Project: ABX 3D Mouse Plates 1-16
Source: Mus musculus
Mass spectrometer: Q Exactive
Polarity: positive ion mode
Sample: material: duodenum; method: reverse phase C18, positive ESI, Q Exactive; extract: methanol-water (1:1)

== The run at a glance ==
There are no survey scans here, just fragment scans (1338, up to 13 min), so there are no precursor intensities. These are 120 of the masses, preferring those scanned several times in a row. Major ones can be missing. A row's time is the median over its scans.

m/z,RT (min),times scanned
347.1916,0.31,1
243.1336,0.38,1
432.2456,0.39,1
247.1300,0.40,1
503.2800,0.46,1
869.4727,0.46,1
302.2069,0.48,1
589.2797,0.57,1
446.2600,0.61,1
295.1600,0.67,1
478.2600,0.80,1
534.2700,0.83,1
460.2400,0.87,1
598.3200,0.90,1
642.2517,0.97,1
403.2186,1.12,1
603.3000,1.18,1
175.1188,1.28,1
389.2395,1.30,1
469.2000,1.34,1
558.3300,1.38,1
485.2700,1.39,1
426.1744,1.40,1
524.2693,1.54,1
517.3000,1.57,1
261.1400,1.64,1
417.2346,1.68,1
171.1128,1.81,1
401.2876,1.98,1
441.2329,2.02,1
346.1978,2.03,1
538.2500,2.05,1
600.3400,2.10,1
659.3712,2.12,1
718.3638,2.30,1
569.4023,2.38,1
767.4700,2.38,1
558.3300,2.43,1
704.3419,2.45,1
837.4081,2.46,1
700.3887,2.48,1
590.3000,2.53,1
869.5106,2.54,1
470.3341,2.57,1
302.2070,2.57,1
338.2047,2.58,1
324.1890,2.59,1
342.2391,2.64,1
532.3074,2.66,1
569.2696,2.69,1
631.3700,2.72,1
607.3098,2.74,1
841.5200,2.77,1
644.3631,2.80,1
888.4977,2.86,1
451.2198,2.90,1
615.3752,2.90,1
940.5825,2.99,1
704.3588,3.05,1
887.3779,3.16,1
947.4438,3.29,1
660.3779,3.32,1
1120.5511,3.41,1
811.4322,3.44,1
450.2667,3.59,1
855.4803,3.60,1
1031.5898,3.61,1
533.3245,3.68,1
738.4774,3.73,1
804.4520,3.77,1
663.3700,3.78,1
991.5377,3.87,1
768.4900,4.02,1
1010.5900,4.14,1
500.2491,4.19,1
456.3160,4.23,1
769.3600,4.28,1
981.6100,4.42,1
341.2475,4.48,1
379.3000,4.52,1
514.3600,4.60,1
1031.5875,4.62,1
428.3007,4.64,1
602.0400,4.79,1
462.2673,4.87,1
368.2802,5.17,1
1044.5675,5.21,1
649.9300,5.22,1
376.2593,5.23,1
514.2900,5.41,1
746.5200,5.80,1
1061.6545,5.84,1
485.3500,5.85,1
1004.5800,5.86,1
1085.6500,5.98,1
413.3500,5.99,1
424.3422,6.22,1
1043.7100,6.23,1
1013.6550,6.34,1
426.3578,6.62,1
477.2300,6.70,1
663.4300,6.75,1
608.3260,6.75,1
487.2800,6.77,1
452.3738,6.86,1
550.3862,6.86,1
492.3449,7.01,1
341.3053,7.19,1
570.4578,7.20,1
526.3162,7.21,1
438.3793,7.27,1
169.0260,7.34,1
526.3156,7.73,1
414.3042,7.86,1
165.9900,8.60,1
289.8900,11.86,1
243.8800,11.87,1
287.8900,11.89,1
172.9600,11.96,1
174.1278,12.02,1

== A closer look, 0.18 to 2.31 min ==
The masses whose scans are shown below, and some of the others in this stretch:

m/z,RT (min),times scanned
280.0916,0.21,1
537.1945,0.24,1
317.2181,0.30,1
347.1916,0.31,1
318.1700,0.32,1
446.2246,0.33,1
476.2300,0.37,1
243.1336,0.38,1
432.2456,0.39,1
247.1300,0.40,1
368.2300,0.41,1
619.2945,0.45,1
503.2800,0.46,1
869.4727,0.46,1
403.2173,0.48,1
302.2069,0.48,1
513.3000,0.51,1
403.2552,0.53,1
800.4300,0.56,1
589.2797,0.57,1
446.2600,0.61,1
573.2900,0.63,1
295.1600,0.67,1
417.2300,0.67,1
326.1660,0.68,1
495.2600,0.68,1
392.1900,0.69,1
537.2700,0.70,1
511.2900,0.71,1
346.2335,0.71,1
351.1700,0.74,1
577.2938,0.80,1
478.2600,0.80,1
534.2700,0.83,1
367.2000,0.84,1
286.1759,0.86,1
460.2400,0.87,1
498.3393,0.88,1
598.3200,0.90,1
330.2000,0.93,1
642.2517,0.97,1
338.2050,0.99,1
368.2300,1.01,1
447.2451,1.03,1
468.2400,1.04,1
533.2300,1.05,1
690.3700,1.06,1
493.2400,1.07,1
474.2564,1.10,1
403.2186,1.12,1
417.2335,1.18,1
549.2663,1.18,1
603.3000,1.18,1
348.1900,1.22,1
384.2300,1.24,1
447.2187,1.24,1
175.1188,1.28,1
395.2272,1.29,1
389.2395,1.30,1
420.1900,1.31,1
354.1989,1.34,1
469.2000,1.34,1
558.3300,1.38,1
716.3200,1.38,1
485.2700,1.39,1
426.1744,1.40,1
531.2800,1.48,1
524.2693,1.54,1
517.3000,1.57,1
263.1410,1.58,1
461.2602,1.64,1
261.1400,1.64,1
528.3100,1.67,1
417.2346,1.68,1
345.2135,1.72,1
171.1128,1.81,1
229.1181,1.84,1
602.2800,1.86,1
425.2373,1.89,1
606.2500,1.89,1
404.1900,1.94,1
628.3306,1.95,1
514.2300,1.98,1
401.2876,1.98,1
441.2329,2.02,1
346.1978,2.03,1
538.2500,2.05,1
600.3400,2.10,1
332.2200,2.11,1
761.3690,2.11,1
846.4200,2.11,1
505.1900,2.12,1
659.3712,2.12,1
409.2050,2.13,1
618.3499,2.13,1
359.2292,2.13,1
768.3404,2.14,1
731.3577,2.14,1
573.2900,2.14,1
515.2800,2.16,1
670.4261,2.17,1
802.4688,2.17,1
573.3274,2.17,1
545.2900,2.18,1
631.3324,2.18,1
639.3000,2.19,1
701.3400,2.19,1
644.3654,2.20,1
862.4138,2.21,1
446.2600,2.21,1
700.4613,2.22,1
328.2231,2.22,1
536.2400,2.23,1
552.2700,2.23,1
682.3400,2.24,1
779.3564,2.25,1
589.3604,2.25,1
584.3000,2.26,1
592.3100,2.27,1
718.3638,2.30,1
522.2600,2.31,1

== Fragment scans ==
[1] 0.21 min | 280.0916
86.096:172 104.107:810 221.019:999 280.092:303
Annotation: [M+Na]+ of C8H20NO6P: Glycero-3-phosphocholine, C[N+](C)(C)CCOP(=O)([O-])OCC(O)CO. Estimated probability 0.98. Likely class: Glycerophospholipids.
Fragment ions:
86.096: C5H12N+
104.107: C5H14NO+ choline
221.019: C5H11NaO6P+ loss of C3H9N
280.092: precursor
Chance of each structure for C8H20NO6P [M+Na]+:
Glycero-3-phosphocholine, C[N+](C)(C)CCOP(=O)([O-])OCC(O)CO 98%
something else 2%

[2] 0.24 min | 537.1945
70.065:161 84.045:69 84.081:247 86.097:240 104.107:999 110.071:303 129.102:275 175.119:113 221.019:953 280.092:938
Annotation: Comes out with scan 1, and the two masses fit one molecule, C8H20NO6P, as [M+Na]+ there and [2M+Na]+ here. So this ion is probably C16H40N2NaO12P2+.
Fragment ions:
70.065: C4H8N+
84.045: C4H6NO+
84.081: C5H10N+
86.097: C5H12N+
104.107: C5H14NO+
280.092: C8H20NNaO6P+

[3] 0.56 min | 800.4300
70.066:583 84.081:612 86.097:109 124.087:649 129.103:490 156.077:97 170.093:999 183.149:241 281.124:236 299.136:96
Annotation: By mass alone: 170.093 C7H12N3O2+, 156.077 C6H10N3O2+, 124.087 C6H10N3+, 86.097 C5H12N+, 84.081 C5H10N+, 70.066 C4H8N+. No confident formula. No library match.

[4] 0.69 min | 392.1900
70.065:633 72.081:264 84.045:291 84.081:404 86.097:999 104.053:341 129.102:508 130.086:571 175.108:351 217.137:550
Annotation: By mass alone: 130.086 C6H12NO2+, 86.097 C5H12N+, 84.081 C5H10N+, 84.045 C4H6NO+, 72.081 C4H10N+, 70.065 C4H8N+. No confident formula. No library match.

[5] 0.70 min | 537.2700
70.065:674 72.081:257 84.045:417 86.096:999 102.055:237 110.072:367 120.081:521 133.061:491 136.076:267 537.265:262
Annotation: Ion formula C21H41N6O8S+; adduct and structure open. This ion alone may not settle the call. Estimated probability 0.91.
Fragment ions:
70.065: C4H8N+
72.081: C4H10N+
84.045: C4H6NO+
86.096: C5H12N+
102.055: C4H8NO2+
110.072: C5H8N3+
120.081: C8H10N+
133.061: C4H9N2O3+
136.076: C8H10NO+
537.265: precursor

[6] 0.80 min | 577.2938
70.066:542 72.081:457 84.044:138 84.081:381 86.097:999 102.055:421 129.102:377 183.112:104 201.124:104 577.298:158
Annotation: By mass alone: 102.055 C4H8NO2+, 86.097 C5H12N+, 84.081 C5H10N+, 84.044 C4H6NO+, 72.081 C4H10N+, 70.066 C4H8N+. Ranked ion formulas (unconfirmed): C30H45N2O7S+ 0.11. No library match.

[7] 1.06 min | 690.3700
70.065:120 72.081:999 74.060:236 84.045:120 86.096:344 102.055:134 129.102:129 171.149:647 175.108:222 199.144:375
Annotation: By mass alone: 171.149 C9H19N2O+, 102.055 C4H8NO2+, 86.096 C5H12N+, 84.045 C4H6NO+, 74.060 C3H8NO+, 72.081 C4H10N+, 70.065 C4H8N+. No confident formula. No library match.

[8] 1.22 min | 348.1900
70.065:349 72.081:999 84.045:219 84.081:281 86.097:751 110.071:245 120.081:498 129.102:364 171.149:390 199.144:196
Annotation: C16H27N3NaO4+; most likely C16H27N3O4 as [M+Na]+. No structure assigned. This ion alone may not settle the call. Estimated probability 0.91.
Fragment ions:
70.065: C4H8N+
72.081: C4H10N+
84.045: C4H6NO+
84.081: C5H10N+
86.097: C5H12N+
110.071: C5H8N3+
120.081: C8H10N+
171.149: C9H19N2O+
199.144: C10H19N2O2+

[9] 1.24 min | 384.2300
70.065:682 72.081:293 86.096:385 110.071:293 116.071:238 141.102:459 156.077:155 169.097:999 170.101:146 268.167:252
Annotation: By mass alone: 169.097 C8H13N2O2+, 156.077 C6H10N3O2+, 141.102 C7H13N2O+, 116.071 C5H10NO2+, 110.071 C5H8N3+, 86.096 C5H12N+, 72.081 C4H10N+, 70.065 C4H8N+. No confident formula. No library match.

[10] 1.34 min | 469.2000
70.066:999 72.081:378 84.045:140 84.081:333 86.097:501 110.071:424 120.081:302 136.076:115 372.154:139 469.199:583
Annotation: By mass alone: 136.076 C8H10NO+, 120.081 C8H10N+, 110.071 C5H8N3+, 86.097 C5H12N+, 84.081 C5H10N+, 84.045 C4H6NO+, 72.081 C4H10N+, 70.066 C4H8N+. No confident formula. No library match.

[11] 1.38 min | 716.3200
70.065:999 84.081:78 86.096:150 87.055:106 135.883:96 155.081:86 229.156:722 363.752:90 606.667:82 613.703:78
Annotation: By mass alone: 155.081 C7H11N2O2+, 87.055 C3H7N2O+, 86.096 C5H12N+, 84.081 C5H10N+, 70.065 C4H8N+. No confident formula. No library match.

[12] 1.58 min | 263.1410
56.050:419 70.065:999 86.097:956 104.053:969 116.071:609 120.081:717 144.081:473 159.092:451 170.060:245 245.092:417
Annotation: C11H23N2O3S+; most likely C11H22N2O3S as [M+H]+. No structure assigned. Estimated probability 0.92. Likely class: Carboxylic acids and derivatives.
Fragment ions:
56.050: C3H6N+
70.065: C4H8N+
86.097: C5H12N+
104.053: C4H10NS+
116.071: C5H10NO2+
120.081: C8H10N+
144.081: C10H10N+
159.092: C10H11N2+
Chance of each structure for C11H22N2O3S [M+H]+:
methionylisoleucine, CCC(C)C(NC(=O)C(N)CCSC)C(=O)O 42%
something else 58%

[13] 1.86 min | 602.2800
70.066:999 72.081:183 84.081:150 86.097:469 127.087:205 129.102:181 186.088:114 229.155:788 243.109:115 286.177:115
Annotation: C24H40N7O11+; most likely C24H39N7O11 as [M+H]+. No structure assigned. Estimated probability 0.94.
Fragment ions:
70.066: C4H8N+
72.081: C4H10N+
84.081: C5H10N+
86.097: C5H12N+
127.087: C6H11N2O+
186.088: C7H12N3O3+
229.155: C11H21N2O3+

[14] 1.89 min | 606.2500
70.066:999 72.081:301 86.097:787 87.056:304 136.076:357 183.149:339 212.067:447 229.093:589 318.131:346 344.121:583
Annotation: By mass alone: 136.076 C8H10NO+, 87.056 C3H7N2O+, 86.097 C5H12N+, 72.081 C4H10N+, 70.066 C4H8N+. No confident formula. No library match.

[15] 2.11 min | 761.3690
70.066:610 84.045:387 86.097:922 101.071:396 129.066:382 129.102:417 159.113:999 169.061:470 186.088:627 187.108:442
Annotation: By mass alone: 169.061 C7H9N2O3+, 159.113 C7H15N2O2+, 129.066 C5H9N2O2+, 101.071 C4H9N2O+, 86.097 C5H12N+, 84.045 C4H6NO+, 70.066 C4H8N+. No confident formula. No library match.

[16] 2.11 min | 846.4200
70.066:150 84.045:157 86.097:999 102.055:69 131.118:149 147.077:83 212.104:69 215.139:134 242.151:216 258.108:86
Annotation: C35H60N9O15+; most likely C35H59N9O15 as [M+H]+. No structure assigned. Estimated probability 0.84.
Fragment ions:
70.066: C4H8N+
84.045: C4H6NO+
86.097: C5H12N+
102.055: C4H8NO2+
131.118: C6H15N2O+
147.077: C5H11N2O3+
215.139: C10H19N2O3+
242.151: C11H20N3O3+
258.108: C10H16N3O5+

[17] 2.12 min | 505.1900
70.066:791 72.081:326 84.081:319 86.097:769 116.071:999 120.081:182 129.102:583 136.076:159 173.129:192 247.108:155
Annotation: Ion formula C23H29N4O9+; adduct and structure open. Estimated probability 1.00. Likely class: Polypeptides.
Fragment ions:
70.066: C4H8N+
72.081: C4H10N+
84.081: C5H10N+
86.097: C5H12N+
116.071: C5H10NO2+
120.081: C8H10N+
136.076: C8H10NO+
173.129: C8H17N2O2+
247.108: C13H15N2O3+

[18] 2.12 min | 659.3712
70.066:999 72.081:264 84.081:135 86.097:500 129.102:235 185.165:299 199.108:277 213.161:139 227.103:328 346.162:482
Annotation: Best ion formula, uncertain: C28H51N8O10+. This ion alone may not settle the call. Estimated probability 0.63.
Fragment ions:
70.066: C4H8N+
72.081: C4H10N+
84.081: C5H10N+
86.097: C5H12N+
185.165: C10H21N2O+
199.108: C9H15N2O3+
213.161: C11H21N2O2+
227.103: C10H15N2O4+

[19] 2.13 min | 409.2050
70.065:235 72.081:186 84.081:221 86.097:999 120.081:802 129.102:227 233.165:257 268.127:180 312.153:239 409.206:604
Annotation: By mass alone: 120.081 C8H10N+, 86.097 C5H12N+, 84.081 C5H10N+, 72.081 C4H10N+, 70.065 C4H8N+. No confident formula. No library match.

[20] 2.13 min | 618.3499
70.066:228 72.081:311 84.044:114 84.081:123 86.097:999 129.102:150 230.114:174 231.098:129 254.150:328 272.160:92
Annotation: By mass alone: 86.097 C5H12N+, 84.081 C5H10N+, 84.044 C4H6NO+, 72.081 C4H10N+, 70.066 C4H8N+. No confident formula. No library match.

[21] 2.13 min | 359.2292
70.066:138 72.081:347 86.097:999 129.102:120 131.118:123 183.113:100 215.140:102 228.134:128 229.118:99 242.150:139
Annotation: Tentatively Ile-Gln-Val, CCC(C)C(N)C(=O)NC(CCC(N)=O)C(=O)NC(C(=O)O)C(C)C or a related isomer (C16H30N4O5, [M+H]+). Estimated probability 0.52. Likely class: Carboxylic acids and derivatives.
Fragment ions:
70.066: C4H8N+
72.081: C4H10N+
86.097: C5H12N+
131.118: C6H15N2O+
183.113: C9H15N2O2+
215.140: C10H19N2O3+
228.134: C10H18N3O3+
229.118: C10H17N2O4+
242.150: C11H20N3O3+
Chance of each structure for C16H30N4O5 [M+H]+:
Ile-Gln-Val, CCC(C)C(N)C(=O)NC(CCC(N)=O)C(=O)NC(C(=O)O)C(C)C 38%
Leu-Gln-Val, CC(C)CC(N)C(=O)NC(CCC(N)=O)C(=O)NC(C(=O)O)C(C)C 11%
something else 51%

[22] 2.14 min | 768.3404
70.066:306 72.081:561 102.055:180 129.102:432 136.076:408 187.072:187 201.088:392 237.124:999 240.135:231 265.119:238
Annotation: C33H50N7O14+; most likely C33H49N7O14 as [M+H]+. No structure assigned. Estimated probability 0.87. Likely class: Polypeptides.
Fragment ions:
70.066: C4H8N+
72.081: C4H10N+
102.055: C4H8NO2+
136.076: C8H10NO+
237.124: C12H17N2O3+
240.135: C11H18N3O3+
Chance of each structure for C33H49N7O14 [M+H]+:
CC(NC(=O)C(CCC(=O)O)NC(=O)C(NC(=O)CNC(=O)C(CCC(=O)O)NC(=O)C(Cc1ccc(O)cc1)NC(=O)C(N)C(C)O)C(C)C)C(=O)O (in silico) 17%
something else 83%

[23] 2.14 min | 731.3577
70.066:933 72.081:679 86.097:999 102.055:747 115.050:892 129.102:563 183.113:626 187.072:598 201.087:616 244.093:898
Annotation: C30H51N8O13+; most likely C30H50N8O13 as [M+H]+. No structure assigned. Estimated probability 0.84. Likely class: Polypeptides.
Fragment ions:
70.066: C4H8N+
72.081: C4H10N+
86.097: C5H12N+
102.055: C4H8NO2+
115.050: C4H7N2O2+
183.113: C9H15N2O2+
187.072: C7H11N2O4+
201.087: C8H13N2O4+
244.093: C9H14N3O5+

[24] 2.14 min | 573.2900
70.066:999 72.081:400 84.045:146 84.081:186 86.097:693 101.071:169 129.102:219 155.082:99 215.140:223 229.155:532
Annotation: By mass alone: 155.082 C7H11N2O2+, 101.071 C4H9N2O+, 86.097 C5H12N+, 84.081 C5H10N+, 84.045 C4H6NO+, 72.081 C4H10N+, 70.066 C4H8N+. No confident formula. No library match.

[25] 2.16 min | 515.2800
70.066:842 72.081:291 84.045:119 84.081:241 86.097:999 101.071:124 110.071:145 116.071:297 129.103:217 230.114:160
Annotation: Best ion formula, uncertain: C22H39N6O8+. Estimated probability 0.58.
Fragment ions:
70.066: C4H8N+
72.081: C4H10N+
84.045: C4H6NO+
84.081: C5H10N+
86.097: C5H12N+
101.071: C4H9N2O+
110.071: C5H8N3+
116.071: C5H10NO2+
230.114: C9H16N3O4+

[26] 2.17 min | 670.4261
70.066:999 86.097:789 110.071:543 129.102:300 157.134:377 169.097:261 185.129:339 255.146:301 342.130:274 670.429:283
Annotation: C30H56N9O8+; most likely C30H55N9O8 as [M+H]+. No structure assigned. Estimated probability 0.71.
Fragment ions:
70.066: C4H8N+
86.097: C5H12N+
110.071: C5H8N3+
157.134: C8H17N2O+
169.097: C8H13N2O2+
185.129: C9H17N2O2+
255.146: C11H19N4O3+
670.429: precursor

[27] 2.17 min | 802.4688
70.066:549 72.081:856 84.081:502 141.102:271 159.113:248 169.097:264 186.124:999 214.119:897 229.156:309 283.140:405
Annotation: By mass alone: 169.097 C8H13N2O2+, 159.113 C7H15N2O2+, 141.102 C7H13N2O+, 84.081 C5H10N+, 72.081 C4H10N+, 70.066 C4H8N+. No confident formula. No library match.

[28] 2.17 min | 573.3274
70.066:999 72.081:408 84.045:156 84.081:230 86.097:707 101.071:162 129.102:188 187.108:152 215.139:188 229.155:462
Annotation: By mass alone: 101.071 C4H9N2O+, 86.097 C5H12N+, 84.081 C5H10N+, 84.045 C4H6NO+, 72.081 C4H10N+, 70.066 C4H8N+. Ranked ion formulas (unconfirmed): C30H45N4O7+ 0.15. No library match.

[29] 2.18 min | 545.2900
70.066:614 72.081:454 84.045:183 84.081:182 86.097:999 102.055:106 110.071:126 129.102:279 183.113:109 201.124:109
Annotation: By mass alone: 110.071 C5H8N3+, 102.055 C4H8NO2+, 86.097 C5H12N+, 84.081 C5H10N+, 84.045 C4H6NO+, 72.081 C4H10N+, 70.066 C4H8N+. Ranked ion formulas (unconfirmed): C21H42N6NaO9+ 0.09. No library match.

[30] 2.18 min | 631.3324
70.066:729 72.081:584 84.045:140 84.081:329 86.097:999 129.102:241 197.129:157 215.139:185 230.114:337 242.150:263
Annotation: C27H47N6O11+; most likely C27H46N6O11 as [M+H]+. No structure assigned. This scan alone may not settle the call. Estimated probability 0.75.
Fragment ions:
70.066: C4H8N+
72.081: C4H10N+
84.045: C4H6NO+
84.081: C5H10N+
86.097: C5H12N+
197.129: C10H17N2O2+
215.139: C10H19N2O3+
230.114: C9H16N3O4+
242.150: C11H20N3O3+

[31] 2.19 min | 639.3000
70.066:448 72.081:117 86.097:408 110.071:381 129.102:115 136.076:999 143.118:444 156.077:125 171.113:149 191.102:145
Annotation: Best ion formula, uncertain: C28H43N6O11+. Estimated probability 0.53.
Fragment ions:
70.066: C4H8N+
72.081: C4H10N+
86.097: C5H12N+
110.071: C5H8N3+
136.076: C8H10NO+
143.118: C7H15N2O+
156.077: C6H10N3O2+
171.113: C8H15N2O2+

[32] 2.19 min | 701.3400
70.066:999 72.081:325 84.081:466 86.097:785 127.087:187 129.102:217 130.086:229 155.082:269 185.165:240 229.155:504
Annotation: By mass alone: 155.082 C7H11N2O2+, 130.086 C6H12NO2+, 127.087 C6H11N2O+, 86.097 C5H12N+, 84.081 C5H10N+, 72.081 C4H10N+, 70.066 C4H8N+. No confident formula. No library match.

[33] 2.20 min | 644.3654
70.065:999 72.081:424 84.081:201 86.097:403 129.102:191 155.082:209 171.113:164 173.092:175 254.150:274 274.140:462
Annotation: By mass alone: 173.092 C7H13N2O3+, 171.113 C8H15N2O2+, 155.082 C7H11N2O2+, 86.097 C5H12N+, 84.081 C5H10N+, 72.081 C4H10N+, 70.065 C4H8N+. Ranked ion formulas (unconfirmed): C33H50N5O8+ 0.14. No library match.

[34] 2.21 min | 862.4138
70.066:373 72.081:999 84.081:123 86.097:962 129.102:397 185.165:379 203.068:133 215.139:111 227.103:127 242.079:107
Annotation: By mass alone: 86.097 C5H12N+, 84.081 C5H10N+, 72.081 C4H10N+, 70.066 C4H8N+. No confident formula. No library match.

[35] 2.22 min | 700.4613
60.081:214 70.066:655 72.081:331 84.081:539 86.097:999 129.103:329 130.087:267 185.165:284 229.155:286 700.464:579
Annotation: By mass alone: 130.087 C6H12NO2+, 86.097 C5H12N+, 84.081 C5H10N+, 72.081 C4H10N+, 70.066 C4H8N+, 60.081 C3H10N+. No confident formula. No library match.

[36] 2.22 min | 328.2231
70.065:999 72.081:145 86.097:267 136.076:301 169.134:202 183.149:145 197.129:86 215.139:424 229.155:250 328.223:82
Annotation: Tentatively Ile-Pro-Val, CCC(C)C(N)C(=O)N1CCCC1C(=O)NC(C(=O)O)C(C)C or a related isomer (C16H29N3O4, [M+H]+). Estimated probability 0.52.
Fragment ions:
70.065: C4H8N+
72.081: C4H10N+
86.097: C5H12N+
136.076: C8H10NO+
169.134: C9H17N2O+
183.149: C10H19N2O+
197.129: C10H17N2O2+
215.139: C10H19N2O3+
229.155: C11H21N2O3+ loss of C5H9NO
328.223: precursor

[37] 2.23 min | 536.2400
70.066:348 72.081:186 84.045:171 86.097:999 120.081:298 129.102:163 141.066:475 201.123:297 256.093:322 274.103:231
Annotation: C21H38N5O9S+; most likely C21H37N5O9S as [M+H]+. No structure assigned. Estimated probability 0.82.
Fragment ions:
70.066: C4H8N+
72.081: C4H10N+
84.045: C4H6NO+
86.097: C5H12N+
120.081: C8H10N+
141.066: C6H9N2O2+
201.123: C9H17N2O3+
256.093: C10H14N3O5+
274.103: C10H16N3O6+
Chance of each structure for C21H37N5O9S [M+H]+:
CCC(C)C(NC(=O)C(CC(=O)O)NC(=O)C(NC(=O)CN)C(C)O)C(=O)NC(CCSC)C(=O)O (in silico) 16%
something else 84%

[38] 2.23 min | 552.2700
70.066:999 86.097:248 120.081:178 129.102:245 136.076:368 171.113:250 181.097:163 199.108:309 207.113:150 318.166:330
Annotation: By mass alone: 171.113 C8H15N2O2+, 136.076 C8H10NO+, 120.081 C8H10N+, 86.097 C5H12N+, 70.066 C4H8N+. Ranked ion formulas (unconfirmed): C30H38N3O7+ 0.29. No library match.

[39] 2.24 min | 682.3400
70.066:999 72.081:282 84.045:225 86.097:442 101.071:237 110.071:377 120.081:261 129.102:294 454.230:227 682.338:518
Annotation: Best ion formula, uncertain: C28H49N7NaO11+. This ion alone may not settle the call. Estimated probability 0.67.
Fragment ions:
70.066: C4H8N+
72.081: C4H10N+
84.045: C4H6NO+
86.097: C5H12N+
101.071: C4H9N2O+
110.071: C5H8N3+
120.081: C8H10N+
682.338: precursor

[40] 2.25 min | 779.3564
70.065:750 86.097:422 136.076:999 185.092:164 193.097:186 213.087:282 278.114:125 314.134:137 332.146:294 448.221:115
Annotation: C34H51N8O13+; most likely C34H50N8O13 as [M+H]+. No structure assigned. Estimated probability 0.79. Likely class: Polypeptides.
Fragment ions:
70.065: C4H8N+
86.097: C5H12N+
136.076: C8H10NO+
185.092: C8H13N2O3+
193.097: C10H13N2O2+
213.087: C9H13N2O4+
278.114: C13H16N3O4+
314.134: C13H20N3O6+

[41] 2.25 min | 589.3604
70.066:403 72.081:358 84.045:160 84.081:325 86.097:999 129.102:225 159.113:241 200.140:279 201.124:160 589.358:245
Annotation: By mass alone: 159.113 C7H15N2O2+, 86.097 C5H12N+, 84.081 C5H10N+, 84.045 C4H6NO+, 72.081 C4H10N+, 70.066 C4H8N+. Ranked ion formulas (unconfirmed): C31H49N4O7+ 0.09. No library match.

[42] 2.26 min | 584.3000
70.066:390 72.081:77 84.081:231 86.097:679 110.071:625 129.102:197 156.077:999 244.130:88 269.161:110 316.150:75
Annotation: By mass alone: 156.077 C6H10N3O2+, 110.071 C5H8N3+, 86.097 C5H12N+, 84.081 C5H10N+, 72.081 C4H10N+, 70.066 C4H8N+. No confident formula. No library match.

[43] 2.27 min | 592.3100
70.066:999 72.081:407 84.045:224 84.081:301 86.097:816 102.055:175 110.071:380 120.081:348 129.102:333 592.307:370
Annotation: By mass alone: 120.081 C8H10N+, 110.071 C5H8N3+, 102.055 C4H8NO2+, 86.097 C5H12N+, 84.081 C5H10N+, 84.045 C4H6NO+, 72.081 C4H10N+, 70.066 C4H8N+. No confident formula. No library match.

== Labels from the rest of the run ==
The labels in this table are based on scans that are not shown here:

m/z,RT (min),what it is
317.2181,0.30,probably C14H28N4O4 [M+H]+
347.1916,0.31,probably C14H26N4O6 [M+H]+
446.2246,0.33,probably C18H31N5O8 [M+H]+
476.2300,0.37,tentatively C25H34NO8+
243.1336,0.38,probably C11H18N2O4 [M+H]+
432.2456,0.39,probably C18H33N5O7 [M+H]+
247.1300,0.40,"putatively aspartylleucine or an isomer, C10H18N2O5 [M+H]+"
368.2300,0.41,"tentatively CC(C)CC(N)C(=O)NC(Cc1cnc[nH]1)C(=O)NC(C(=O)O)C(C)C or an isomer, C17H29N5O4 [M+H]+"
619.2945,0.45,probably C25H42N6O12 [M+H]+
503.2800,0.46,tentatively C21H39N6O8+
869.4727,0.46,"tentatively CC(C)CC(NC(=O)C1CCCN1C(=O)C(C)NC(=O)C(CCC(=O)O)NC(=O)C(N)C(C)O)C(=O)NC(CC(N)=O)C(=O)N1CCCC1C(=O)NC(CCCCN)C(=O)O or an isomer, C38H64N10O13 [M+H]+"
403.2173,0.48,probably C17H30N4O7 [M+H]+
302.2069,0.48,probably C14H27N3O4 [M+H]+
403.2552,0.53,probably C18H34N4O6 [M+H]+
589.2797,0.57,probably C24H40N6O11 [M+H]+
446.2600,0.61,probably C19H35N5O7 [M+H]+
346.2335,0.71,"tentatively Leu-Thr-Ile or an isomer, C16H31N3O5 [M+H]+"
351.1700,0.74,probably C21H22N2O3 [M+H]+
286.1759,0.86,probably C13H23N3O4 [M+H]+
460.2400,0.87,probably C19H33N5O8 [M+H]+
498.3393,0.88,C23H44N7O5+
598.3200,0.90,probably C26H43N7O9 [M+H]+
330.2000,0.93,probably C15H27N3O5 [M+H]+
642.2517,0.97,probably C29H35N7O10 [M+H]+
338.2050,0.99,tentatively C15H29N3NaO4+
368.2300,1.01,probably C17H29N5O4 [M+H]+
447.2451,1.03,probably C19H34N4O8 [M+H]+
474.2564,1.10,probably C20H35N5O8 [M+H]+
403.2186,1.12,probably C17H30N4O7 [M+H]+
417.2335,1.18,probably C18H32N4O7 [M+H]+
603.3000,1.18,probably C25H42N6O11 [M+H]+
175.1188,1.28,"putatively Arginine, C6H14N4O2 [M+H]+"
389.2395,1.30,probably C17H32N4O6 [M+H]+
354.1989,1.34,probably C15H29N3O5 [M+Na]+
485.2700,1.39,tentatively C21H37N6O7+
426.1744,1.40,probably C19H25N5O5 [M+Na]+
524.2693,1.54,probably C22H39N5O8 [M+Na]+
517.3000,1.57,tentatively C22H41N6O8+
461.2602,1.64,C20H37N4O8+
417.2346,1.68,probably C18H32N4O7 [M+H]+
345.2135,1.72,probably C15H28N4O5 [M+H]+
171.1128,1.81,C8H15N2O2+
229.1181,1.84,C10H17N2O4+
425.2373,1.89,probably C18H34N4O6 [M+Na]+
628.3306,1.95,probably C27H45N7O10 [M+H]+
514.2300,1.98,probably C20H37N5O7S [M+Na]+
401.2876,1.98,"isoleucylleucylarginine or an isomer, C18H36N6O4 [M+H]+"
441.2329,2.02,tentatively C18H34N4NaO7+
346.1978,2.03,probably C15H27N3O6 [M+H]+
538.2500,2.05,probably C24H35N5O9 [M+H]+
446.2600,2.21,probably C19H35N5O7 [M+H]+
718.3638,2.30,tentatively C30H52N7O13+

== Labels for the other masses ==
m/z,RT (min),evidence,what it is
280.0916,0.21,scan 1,"Glycero-3-phosphocholine, C8H20NO6P [M+Na]+"
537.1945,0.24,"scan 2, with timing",probably [2M+Na]+ of the molecule that gives 280.0916 (Glycero-3-phosphocholine)
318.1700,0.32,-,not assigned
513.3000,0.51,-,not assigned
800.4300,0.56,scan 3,not assigned
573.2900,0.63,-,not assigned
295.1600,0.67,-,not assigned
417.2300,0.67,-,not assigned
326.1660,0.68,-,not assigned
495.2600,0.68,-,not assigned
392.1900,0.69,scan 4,not assigned
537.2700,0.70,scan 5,probably C21H41N6O8S+
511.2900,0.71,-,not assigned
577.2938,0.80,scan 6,not assigned
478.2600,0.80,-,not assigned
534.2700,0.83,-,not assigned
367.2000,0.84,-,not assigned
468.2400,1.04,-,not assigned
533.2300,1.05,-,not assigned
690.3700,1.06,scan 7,not assigned
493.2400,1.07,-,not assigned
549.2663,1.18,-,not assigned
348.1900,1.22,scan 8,probably C16H27N3O4 [M+Na]+
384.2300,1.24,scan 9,not assigned
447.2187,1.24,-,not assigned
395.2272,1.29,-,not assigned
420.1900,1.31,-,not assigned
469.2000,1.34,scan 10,not assigned
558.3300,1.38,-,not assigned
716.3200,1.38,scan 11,not assigned
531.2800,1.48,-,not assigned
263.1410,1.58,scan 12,probably C11H22N2O3S [M+H]+
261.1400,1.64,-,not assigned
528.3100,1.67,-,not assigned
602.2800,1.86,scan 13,probably C24H39N7O11 [M+H]+
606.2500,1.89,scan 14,not assigned
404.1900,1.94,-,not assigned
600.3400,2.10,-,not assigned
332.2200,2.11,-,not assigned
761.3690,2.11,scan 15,not assigned
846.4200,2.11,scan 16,probably C35H59N9O15 [M+H]+
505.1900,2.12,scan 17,C23H29N4O9+
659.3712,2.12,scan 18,tentatively C28H51N8O10+
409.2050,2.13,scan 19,not assigned
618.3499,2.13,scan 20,not assigned
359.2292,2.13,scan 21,"tentatively Ile-Gln-Val or an isomer, C16H30N4O5 [M+H]+"
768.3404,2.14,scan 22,probably C33H49N7O14 [M+H]+
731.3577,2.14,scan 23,probably C30H50N8O13 [M+H]+
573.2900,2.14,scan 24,not assigned
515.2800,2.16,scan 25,tentatively C22H39N6O8+
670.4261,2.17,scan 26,probably C30H55N9O8 [M+H]+
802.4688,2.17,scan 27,not assigned
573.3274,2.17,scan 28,not assigned
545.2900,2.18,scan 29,not assigned
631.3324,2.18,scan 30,probably C27H46N6O11 [M+H]+
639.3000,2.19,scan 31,tentatively C28H43N6O11+
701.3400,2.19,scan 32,not assigned
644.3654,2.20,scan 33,not assigned
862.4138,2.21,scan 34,not assigned
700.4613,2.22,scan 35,not assigned
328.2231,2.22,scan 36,"tentatively Ile-Pro-Val or an isomer, C16H29N3O4 [M+H]+"
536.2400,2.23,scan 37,probably C21H37N5O9S [M+H]+
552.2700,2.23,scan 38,not assigned
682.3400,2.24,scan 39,tentatively C28H49N7NaO11+
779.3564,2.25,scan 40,probably C34H50N8O13 [M+H]+
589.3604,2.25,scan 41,not assigned
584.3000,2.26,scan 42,not assigned
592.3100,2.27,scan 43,not assigned
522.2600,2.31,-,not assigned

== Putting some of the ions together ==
- At 0.21 min, 2 masses probably come from one molecule, Glycero-3-phosphocholine (C8H20NO6P): 280.0916 [M+Na]+ and 537.1945 [2M+Na]+.